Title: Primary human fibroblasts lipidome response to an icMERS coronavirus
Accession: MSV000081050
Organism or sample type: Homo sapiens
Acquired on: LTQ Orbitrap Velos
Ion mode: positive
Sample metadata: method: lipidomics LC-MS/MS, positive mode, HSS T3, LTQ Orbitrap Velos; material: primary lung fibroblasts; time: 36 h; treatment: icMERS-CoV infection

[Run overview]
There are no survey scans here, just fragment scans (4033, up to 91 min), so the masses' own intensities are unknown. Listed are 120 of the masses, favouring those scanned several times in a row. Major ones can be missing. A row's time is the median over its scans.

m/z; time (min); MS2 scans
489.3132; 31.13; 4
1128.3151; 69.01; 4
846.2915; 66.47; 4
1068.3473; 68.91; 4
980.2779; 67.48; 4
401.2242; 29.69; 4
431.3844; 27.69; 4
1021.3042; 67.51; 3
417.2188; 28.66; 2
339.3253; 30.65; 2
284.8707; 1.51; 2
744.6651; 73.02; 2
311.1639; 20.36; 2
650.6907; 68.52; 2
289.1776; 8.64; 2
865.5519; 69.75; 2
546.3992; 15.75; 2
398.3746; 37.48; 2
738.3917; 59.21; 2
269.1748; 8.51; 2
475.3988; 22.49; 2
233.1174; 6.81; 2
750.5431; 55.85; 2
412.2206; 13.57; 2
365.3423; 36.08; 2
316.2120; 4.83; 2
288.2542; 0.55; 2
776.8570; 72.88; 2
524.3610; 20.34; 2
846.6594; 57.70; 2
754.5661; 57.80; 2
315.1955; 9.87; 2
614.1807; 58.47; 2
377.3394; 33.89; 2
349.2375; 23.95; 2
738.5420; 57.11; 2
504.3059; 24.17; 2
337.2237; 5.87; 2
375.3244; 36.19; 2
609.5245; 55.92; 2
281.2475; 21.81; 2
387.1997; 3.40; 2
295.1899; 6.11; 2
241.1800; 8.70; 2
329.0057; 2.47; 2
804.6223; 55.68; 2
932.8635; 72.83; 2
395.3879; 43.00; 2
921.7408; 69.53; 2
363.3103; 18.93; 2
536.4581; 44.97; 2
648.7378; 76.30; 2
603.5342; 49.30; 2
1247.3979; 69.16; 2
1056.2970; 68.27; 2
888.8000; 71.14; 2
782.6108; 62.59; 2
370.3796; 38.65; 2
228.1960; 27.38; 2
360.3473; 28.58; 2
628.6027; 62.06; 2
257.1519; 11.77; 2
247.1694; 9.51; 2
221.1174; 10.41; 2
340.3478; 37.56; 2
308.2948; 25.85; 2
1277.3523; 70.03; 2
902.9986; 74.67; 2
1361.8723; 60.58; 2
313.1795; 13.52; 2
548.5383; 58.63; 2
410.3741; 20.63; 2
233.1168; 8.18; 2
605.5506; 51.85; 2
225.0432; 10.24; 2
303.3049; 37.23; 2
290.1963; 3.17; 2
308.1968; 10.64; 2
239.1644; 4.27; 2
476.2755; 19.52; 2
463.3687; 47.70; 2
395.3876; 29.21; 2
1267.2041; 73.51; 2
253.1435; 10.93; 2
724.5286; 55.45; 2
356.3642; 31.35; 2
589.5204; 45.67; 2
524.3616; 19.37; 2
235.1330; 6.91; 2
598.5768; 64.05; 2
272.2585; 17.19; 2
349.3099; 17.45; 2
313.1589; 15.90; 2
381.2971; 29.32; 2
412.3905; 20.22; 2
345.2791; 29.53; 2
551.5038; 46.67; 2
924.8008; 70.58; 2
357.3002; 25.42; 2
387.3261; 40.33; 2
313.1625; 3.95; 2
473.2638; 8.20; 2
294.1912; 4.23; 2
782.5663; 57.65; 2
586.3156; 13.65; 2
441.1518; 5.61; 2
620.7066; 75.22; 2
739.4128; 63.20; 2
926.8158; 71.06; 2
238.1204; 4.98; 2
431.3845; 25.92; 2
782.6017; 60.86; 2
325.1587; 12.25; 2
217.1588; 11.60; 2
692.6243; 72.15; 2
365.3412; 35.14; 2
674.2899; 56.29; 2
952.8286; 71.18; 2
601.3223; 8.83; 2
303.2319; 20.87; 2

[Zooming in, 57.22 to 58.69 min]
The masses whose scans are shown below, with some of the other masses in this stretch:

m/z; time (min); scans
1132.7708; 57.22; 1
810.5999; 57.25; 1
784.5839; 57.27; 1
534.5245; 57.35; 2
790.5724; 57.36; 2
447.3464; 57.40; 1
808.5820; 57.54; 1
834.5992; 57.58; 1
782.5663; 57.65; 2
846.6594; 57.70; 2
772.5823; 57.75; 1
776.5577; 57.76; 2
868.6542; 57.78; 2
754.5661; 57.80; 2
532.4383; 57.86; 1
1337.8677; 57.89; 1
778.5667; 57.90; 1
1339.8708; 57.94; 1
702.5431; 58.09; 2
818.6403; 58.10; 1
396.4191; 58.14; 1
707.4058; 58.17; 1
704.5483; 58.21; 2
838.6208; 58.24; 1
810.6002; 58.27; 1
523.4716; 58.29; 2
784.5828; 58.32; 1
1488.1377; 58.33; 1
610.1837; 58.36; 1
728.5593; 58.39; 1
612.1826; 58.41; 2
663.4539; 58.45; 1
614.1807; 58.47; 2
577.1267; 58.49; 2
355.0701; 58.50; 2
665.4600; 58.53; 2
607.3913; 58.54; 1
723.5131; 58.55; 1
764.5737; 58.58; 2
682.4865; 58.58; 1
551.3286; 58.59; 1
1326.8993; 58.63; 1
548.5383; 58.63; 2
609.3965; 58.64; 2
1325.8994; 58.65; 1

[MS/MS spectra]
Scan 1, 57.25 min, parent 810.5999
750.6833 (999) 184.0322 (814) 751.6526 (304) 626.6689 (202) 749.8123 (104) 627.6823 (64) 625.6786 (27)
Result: Best ion formula, uncertain: C46H85NO8P+. A better scan would help confirm this. Much of the strong signal is not assigned to this ion.

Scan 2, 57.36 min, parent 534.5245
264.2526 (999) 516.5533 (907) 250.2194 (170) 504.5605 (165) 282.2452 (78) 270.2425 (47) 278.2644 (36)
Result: Ion formula C35H68NO2+; adduct and structure open. A better scan would help confirm this. Much of the strong signal is not assigned to this ion.

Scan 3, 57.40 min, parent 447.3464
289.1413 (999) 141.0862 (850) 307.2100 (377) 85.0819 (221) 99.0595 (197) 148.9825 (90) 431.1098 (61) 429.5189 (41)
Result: Best ion formula, uncertain: C28H47O4+. Much of the strong signal is not assigned to this ion.

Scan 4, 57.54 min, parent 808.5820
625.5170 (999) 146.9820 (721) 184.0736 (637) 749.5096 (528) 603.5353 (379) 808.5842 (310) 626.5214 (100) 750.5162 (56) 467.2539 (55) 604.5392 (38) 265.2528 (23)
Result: Ion formula C44H84NNaO8P+; adduct and structure open. Confidence 0.95. Likely class: Glycerophospholipids.
Annotated peaks:
- 808.5842 C44H84NNaO8P+ precursor
- 749.5096 C41H75NaO8P+ loss of C3H9N
- 603.5353 C39H71O4+
- 467.2539 C23H41NaO6P+
- 146.9820 C2H5NaO4P+

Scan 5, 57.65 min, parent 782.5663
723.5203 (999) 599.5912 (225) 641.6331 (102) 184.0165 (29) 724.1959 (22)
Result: Best ion formula, uncertain: C42H82NNaO8P+.

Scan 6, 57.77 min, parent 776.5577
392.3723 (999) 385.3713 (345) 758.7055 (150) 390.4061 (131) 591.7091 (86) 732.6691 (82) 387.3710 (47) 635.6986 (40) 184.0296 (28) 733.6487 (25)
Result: Ion formula C45H79NO7P+; adduct and structure open. A better scan would help confirm this. Much of the strong signal is not assigned to this ion.

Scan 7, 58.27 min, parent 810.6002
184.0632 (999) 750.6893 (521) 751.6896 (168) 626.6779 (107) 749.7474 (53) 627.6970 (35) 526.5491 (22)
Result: Best ion formula, uncertain: C46H85NO8P+. A better scan would help confirm this.

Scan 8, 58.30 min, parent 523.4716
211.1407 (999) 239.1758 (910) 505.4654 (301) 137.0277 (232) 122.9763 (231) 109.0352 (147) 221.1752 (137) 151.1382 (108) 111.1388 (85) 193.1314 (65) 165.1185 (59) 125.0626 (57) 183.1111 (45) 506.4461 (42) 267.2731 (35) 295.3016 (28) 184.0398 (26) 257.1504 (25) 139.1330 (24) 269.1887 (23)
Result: Ion formula C33H63O4+; adduct and structure open. A better scan would help confirm this. Much of the strong signal is not assigned to this ion.

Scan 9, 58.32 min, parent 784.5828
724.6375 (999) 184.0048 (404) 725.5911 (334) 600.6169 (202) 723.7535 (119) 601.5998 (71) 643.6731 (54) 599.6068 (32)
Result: Best ion formula, uncertain: C42H84NNaO8P+. Much of the strong signal is not assigned to this ion.

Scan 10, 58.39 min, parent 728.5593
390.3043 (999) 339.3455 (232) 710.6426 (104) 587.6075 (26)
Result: Tentatively the lipid PE 36:1 (C41H80NO8P, [M+H-H2O]+). A better scan would help confirm this. Confidence 0.67.

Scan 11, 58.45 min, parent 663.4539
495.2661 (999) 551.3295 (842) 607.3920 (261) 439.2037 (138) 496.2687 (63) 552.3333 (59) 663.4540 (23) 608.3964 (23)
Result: Tentatively Tris(2,4-di-tert-butylphenyl)phosphate, CC(C)(C)c1ccc(OP(=O)(Oc2ccc(C(C)(C)C)cc2C(C)(C)C)Oc2ccc(C(C)(C)C)cc2C(C)(C)C)c(C(C)(C)C)c1 (C42H63O4P, [M+H]+). Confidence 0.64. Likely class: Organic phosphoric acids and derivatives.
Ranked candidates for C42H63O4P [M+H]+:
- Tris(2,4-di-tert-butylphenyl)phosphate, CC(C)(C)c1ccc(OP(=O)(Oc2ccc(C(C)(C)C)cc2C(C)(C)C)Oc2ccc(C(C)(C)C)cc2C(C)(C)C)c(C(C)(C)C)c1: 64%
- none of these: 36%
Annotated peaks:
- 663.4540 C42H64O4P+ precursor
- 607.3920 C38H56O4P+ loss of C4H8
- 551.3295 C34H48O4P+
- 495.2661 C30H40O4P+
- 439.2037 C26H32O4P+

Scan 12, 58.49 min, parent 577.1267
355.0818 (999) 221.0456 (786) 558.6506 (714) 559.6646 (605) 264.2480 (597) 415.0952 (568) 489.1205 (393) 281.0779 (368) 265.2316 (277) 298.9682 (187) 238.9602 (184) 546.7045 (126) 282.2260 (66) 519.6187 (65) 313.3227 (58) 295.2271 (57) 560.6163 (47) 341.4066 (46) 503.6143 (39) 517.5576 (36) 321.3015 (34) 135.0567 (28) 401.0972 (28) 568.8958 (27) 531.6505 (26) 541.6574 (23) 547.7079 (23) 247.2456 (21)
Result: Likely siloxane background ion. A better scan would help confirm this. Confidence 0.93.

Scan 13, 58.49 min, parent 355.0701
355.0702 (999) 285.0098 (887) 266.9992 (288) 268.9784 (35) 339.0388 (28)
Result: Likely siloxane background ion. Confidence 0.95.

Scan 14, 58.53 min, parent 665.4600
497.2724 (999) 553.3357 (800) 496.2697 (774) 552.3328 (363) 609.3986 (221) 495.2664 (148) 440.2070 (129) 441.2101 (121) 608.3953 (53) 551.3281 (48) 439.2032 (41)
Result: Best ion formula, uncertain: C42H64O4P+. The selected precursor is its M+2 isotope peak.

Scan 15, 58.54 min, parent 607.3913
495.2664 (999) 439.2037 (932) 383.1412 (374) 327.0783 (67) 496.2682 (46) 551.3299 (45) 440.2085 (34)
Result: Ion C38H56O4P+, likely [M+H]+ of C38H55O4P; structure open. Confidence 0.87. Likely class: Organic phosphoric acids and derivatives.
Ranked candidates for C38H55O4P [M+H]+:
- CC(C)(C)c1ccc(OP(=O)(Oc2ccc(C(C)(C)C)cc2C(C)(C)C)Oc2ccc(C(C)(C)C)cc2C(C)(C)C)cc1 (in silico): 16%
- (2-tert-butylphenyl) bis(2,4-ditert-butylphenyl) phosphate, CC(C)(C)c1ccc(OP(=O)(Oc2ccccc2C(C)(C)C)Oc2ccc(C(C)(C)C)cc2C(C)(C)C)c(C(C)(C)C)c1: 4%
- none of these: 80%
Annotated peaks:
- 551.3299 C34H48O4P+ loss of C4H8
- 495.2664 C30H40O4P+
- 439.2037 C26H32O4P+
- 383.1412 C22H24O4P+
- 327.0783 C18H16O4P+

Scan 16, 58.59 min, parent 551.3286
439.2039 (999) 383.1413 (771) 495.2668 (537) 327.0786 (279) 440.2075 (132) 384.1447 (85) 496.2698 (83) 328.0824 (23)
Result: Tentatively bis(2,4-ditert-butylphenyl) phenyl phosphate, CC(C)(C)c1ccc(OP(=O)(Oc2ccccc2)Oc2ccc(C(C)(C)C)cc2C(C)(C)C)c(C(C)(C)C)c1 or a related isomer (C34H47O4P, [M+H]+). Confidence 0.52. Likely class: Organic phosphoric acids and derivatives.
Ranked candidates for C34H47O4P [M+H]+:
- bis(2,4-ditert-butylphenyl) phenyl phosphate, CC(C)(C)c1ccc(OP(=O)(Oc2ccccc2)Oc2ccc(C(C)(C)C)cc2C(C)(C)C)c(C(C)(C)C)c1: 33%
- none of these: 67%
Annotated peaks:
- 495.2668 C30H40O4P+ loss of C4H8
- 439.2039 C26H32O4P+
- 383.1413 C22H24O4P+
- 327.0786 C18H16O4P+

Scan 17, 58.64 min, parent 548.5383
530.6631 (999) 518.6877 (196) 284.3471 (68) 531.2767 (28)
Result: Ion formula C36H70NO2+; adduct and structure open. A better scan would help confirm this. Much of the strong signal is not assigned to this ion.

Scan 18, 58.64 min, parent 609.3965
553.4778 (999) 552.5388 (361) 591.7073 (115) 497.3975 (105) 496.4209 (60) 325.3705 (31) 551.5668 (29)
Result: Best ion formula, uncertain: C38H56O4P+. The selected precursor is its M+2 isotope peak.

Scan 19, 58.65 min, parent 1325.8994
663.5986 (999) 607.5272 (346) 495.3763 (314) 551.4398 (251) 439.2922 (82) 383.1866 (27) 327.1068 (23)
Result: Best ion formula, uncertain: C84H127O8P2+. This ion alone may not settle the call. Much of the strong signal is not assigned to this ion.

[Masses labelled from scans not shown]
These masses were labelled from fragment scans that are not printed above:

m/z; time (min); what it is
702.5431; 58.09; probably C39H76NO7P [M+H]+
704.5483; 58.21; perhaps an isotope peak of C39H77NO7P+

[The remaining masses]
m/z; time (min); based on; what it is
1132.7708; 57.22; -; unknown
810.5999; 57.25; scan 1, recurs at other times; tentatively C46H85NO8P+ (the spectrum may be mixed) (perhaps background, or a peak's tail)
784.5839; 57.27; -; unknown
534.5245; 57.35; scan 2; probably C35H68NO2+ (the spectrum may be mixed)
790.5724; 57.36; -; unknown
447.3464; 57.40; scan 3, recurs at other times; tentatively C28H47O4+ (the spectrum may be mixed) (perhaps background, or a peak's tail)
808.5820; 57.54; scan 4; C44H84NNaO8P+
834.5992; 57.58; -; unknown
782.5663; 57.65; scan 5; tentatively C42H82NNaO8P+
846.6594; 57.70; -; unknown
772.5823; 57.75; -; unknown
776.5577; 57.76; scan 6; probably C45H79NO7P+ (the spectrum may be mixed)
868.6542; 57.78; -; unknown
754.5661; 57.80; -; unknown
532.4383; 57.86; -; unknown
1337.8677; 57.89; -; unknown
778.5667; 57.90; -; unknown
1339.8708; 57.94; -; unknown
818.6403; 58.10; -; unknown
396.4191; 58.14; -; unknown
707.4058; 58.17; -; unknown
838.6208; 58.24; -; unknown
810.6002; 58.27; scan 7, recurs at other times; tentatively C46H85NO8P+ (perhaps background, or a peak's tail)
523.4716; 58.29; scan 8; probably C33H63O4+ (the spectrum may be mixed)
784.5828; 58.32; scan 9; tentatively C42H84NNaO8P+ (the spectrum may be mixed)
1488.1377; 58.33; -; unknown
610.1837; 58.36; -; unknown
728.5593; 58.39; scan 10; tentatively PE 36:1, C41H80NO8P [M+H-H2O]+
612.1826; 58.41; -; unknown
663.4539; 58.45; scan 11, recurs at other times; tentatively Tris(2,4-di-tert-butylphenyl)phosphate, C42H63O4P [M+H]+, usually a lab contaminant (perhaps background, or a peak's tail)
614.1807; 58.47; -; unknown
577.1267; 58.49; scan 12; probably a siloxane background ion
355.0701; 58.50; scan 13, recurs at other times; probably a siloxane background ion (perhaps background, or a peak's tail)
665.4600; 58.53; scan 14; perhaps an isotope peak of C42H64O4P+
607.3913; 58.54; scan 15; probably C38H55O4P [M+H]+
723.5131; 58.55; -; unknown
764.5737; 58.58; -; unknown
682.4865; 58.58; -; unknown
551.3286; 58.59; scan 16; tentatively bis(2,4-ditert-butylphenyl) phenyl phosphate or an isomer, C34H47O4P [M+H]+, usually a lab contaminant
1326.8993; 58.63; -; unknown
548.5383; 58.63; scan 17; probably C36H70NO2+ (the spectrum may be mixed)
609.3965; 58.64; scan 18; perhaps an isotope peak of C38H56O4P+
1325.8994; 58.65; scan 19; tentatively C84H127O8P2+ (the spectrum may be mixed)